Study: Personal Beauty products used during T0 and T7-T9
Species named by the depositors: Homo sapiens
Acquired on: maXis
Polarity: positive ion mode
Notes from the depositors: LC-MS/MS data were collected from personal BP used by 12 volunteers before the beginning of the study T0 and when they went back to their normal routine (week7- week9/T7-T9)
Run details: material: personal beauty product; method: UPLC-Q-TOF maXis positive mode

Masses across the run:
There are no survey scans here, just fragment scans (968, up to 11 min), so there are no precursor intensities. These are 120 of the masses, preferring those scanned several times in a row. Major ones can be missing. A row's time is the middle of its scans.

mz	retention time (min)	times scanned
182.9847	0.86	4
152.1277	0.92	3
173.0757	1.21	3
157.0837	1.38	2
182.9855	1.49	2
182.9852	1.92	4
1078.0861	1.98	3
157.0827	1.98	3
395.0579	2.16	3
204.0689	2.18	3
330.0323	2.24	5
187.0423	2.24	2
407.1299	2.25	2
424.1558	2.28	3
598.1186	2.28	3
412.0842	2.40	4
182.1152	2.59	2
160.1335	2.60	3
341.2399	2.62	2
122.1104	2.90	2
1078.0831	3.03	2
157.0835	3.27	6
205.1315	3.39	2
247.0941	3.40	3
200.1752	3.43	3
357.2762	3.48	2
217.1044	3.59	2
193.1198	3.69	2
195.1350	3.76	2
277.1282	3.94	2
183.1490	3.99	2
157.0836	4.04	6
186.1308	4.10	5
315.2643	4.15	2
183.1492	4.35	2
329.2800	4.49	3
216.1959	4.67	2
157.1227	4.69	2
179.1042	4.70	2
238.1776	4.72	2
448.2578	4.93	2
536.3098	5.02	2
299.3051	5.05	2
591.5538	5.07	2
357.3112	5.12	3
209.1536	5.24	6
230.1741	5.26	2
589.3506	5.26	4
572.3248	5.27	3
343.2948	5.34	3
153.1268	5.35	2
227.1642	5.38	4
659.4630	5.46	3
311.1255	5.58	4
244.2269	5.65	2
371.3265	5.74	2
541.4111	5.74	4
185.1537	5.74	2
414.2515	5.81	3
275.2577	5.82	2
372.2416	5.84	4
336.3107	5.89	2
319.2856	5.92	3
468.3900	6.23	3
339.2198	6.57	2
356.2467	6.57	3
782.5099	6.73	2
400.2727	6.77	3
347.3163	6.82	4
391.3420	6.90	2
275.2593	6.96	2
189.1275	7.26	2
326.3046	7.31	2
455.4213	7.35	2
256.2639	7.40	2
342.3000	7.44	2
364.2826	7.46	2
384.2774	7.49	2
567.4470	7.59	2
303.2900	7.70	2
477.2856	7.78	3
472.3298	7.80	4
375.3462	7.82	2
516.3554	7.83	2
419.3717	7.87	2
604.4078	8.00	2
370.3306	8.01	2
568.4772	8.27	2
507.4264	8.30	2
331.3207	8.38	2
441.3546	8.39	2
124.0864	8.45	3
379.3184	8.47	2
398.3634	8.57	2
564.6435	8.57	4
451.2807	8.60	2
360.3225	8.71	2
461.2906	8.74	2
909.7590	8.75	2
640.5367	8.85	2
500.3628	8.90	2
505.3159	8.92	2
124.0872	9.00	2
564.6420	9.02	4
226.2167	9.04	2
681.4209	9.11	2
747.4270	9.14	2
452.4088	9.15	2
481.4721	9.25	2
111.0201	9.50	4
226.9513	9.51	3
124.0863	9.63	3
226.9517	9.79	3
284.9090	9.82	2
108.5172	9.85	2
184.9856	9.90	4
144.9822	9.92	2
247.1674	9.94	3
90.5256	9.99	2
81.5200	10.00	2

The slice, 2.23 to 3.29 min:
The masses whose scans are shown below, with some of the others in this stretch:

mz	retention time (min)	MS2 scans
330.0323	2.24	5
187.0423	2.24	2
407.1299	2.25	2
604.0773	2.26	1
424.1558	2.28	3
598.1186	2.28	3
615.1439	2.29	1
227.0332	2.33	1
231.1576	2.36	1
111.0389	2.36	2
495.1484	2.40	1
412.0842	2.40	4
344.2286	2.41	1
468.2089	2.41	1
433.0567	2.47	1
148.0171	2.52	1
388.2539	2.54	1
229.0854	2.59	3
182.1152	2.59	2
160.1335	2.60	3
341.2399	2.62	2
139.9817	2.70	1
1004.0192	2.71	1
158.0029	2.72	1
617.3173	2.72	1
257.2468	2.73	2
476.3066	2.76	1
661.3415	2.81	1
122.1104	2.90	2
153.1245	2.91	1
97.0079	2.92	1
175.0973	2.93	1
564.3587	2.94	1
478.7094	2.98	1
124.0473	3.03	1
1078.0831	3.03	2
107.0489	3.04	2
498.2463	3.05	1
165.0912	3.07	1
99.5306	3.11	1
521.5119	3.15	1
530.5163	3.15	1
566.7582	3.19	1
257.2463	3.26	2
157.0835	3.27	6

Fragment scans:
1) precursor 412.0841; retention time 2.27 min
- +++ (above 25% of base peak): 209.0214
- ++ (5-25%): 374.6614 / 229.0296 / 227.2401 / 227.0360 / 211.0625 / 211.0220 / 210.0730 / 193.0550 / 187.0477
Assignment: Formula candidates: C13H22N3O8S2+, score 0.11. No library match.

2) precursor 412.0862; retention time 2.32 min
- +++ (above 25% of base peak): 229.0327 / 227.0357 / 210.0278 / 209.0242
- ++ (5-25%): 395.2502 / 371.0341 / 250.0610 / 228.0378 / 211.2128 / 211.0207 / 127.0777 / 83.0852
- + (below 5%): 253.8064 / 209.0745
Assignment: Fragments with one fitting formula: 83.0852 C6H11+. Formula candidates: C18H17ClF2N3O4+, score 0.09. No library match.

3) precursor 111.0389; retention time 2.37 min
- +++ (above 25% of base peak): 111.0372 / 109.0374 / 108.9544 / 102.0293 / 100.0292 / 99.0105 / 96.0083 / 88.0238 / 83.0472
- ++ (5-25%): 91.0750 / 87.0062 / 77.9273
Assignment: No formula scored well. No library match.

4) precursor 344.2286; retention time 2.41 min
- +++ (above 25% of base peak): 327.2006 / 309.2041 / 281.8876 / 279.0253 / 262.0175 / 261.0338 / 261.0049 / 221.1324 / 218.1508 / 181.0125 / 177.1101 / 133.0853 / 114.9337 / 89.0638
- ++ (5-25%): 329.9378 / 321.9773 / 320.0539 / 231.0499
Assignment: Tentatively heptaethylene glycol, OCCOCCOCCOCCOCCOCCOCCO or a related isomer (C14H30O8, [M+NH4]+). Some main peaks are unassigned, so the spectrum may be mixed.

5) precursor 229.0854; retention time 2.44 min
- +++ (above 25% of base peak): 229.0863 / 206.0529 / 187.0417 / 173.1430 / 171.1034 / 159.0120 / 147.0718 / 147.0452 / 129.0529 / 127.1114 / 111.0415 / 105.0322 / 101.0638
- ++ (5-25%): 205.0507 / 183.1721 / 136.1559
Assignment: Ion formula C14H13O3+; adduct and structure open. This scan alone may not settle the call. Some main peaks are unassigned, so the spectrum may be mixed.

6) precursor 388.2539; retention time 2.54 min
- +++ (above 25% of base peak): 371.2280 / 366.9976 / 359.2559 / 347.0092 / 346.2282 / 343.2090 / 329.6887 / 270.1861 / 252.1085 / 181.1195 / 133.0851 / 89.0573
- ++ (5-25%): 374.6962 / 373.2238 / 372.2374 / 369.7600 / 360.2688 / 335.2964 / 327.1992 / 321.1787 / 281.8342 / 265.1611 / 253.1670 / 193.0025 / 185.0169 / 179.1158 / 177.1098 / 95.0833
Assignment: Tentative composition C16H38NO9+. This scan alone may not settle the call. Some main peaks are unassigned, so the spectrum may be mixed.

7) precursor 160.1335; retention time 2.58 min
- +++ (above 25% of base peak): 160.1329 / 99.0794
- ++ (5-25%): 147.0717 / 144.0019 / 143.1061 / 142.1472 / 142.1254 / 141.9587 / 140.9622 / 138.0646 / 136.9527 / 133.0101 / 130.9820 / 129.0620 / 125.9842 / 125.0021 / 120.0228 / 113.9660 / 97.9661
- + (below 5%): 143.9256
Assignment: Ion formula C8H18NO2+; adduct and structure open.

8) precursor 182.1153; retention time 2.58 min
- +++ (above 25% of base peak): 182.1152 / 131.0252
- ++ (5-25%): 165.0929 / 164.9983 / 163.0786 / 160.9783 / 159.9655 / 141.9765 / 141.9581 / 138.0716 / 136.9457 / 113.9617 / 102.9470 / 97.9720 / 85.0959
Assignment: Ion formula C8H17NNaO2+; adduct and structure open. This ion alone may not settle the call. Some main peaks are unassigned, so the spectrum may be mixed.

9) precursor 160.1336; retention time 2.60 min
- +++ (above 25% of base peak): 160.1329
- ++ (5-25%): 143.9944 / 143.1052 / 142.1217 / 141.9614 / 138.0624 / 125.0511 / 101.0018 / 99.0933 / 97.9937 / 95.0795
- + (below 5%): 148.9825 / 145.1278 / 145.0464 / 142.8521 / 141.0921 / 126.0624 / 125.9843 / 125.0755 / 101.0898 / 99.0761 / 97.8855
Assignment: Ion formula C8H18NO2+; adduct and structure open.

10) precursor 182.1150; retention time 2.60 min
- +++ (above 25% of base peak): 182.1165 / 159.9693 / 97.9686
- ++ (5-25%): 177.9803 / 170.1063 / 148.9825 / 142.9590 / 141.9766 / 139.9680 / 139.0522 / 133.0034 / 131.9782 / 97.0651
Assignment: Tentative composition C8H17NNaO2+. This ion alone may not settle the call. Some main peaks are unassigned, so the spectrum may be mixed.

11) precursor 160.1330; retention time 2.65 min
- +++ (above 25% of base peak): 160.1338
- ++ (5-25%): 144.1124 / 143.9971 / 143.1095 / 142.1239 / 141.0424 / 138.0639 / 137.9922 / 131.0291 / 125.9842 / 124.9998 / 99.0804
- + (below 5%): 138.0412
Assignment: Tentative composition C8H18NO2+.

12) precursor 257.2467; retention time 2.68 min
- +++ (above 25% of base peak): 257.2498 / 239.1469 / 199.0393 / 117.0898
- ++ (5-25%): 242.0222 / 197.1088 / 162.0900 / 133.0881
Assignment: Tentative composition C16H33O2+. This scan alone may not settle the call. Some main peaks are unassigned, so the spectrum may be mixed.

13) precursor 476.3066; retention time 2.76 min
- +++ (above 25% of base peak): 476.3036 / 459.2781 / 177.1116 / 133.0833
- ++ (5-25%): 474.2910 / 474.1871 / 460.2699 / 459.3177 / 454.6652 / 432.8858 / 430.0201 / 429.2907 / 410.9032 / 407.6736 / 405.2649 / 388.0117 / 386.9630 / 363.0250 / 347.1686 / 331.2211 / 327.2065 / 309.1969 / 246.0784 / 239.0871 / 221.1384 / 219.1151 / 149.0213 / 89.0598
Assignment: [M+NH4]+ of C20H42O11, probably decaethylene glycol, OCCOCCOCCOCCOCCOCCOCCOCCOCCOCCO.

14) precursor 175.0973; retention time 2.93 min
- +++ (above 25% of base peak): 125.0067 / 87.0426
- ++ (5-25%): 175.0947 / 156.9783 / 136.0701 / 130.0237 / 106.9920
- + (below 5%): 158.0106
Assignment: Tentative composition C8H15O4+. This scan alone may not settle the call.

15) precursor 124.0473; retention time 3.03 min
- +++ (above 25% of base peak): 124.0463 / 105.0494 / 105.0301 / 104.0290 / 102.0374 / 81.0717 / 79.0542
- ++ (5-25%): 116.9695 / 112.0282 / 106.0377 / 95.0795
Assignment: Losses from the precursor: H2O to 106.0377. No formula scored well. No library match.

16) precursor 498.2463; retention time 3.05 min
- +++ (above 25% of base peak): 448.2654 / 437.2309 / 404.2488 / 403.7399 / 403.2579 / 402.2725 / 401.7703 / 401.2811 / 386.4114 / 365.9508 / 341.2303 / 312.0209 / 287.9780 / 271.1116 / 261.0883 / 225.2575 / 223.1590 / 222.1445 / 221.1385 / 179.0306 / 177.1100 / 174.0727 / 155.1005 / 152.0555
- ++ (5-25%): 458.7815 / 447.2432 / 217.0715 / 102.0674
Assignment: No formula scored well. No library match.

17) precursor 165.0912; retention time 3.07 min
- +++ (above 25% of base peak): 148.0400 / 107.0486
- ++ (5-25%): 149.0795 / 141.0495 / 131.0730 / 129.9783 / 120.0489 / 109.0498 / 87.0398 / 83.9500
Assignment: Tentative composition C10H13O2+. Some main peaks are unassigned, so the spectrum may be mixed.

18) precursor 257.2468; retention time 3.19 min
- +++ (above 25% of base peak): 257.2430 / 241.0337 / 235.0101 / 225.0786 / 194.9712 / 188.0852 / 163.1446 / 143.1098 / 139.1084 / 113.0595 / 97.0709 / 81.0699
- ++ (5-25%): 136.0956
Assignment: No formula scored well. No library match.

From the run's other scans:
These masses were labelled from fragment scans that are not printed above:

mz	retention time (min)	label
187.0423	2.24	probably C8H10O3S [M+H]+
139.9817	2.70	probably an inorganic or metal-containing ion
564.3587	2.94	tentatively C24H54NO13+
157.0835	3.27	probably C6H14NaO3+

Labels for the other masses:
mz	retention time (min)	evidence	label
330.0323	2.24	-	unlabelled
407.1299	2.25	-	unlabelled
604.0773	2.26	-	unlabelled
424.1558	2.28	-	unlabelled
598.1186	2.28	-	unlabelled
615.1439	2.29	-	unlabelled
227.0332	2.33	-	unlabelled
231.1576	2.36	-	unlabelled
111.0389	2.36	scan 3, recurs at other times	unlabelled (perhaps background, or a peak's tail)
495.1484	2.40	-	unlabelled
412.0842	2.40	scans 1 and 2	unlabelled
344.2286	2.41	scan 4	tentatively heptaethylene glycol or an isomer, C14H30O8 [M+NH4]+ (the spectrum may be mixed), usually a lab contaminant
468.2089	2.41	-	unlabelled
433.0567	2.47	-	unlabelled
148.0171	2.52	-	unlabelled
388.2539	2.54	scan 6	tentatively C16H38NO9+ (the spectrum may be mixed)
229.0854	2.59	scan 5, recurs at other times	probably C14H13O3+ (the spectrum may be mixed) (perhaps background, or a peak's tail)
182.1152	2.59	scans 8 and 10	probably C8H17NNaO2+ (the spectrum may be mixed)
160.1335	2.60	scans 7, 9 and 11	probably C8H18NO2+
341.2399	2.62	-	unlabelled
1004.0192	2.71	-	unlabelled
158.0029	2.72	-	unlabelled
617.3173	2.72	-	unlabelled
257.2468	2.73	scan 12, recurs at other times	tentatively C16H33O2+ (the spectrum may be mixed) (perhaps background, or a peak's tail)
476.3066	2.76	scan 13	likely decaethylene glycol, C20H42O11 [M+NH4]+, usually a lab contaminant
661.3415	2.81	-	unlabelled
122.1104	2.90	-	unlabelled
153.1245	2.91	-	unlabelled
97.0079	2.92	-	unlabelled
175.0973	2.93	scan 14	tentatively C8H15O4+
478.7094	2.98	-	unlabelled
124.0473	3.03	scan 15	unlabelled
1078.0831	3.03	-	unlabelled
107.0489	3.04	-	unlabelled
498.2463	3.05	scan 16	unlabelled
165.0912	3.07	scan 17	tentatively C10H13O2+ (the spectrum may be mixed)
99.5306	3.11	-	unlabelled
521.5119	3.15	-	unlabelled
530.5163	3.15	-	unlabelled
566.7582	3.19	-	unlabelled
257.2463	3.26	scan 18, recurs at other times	unlabelled (perhaps background, or a peak's tail)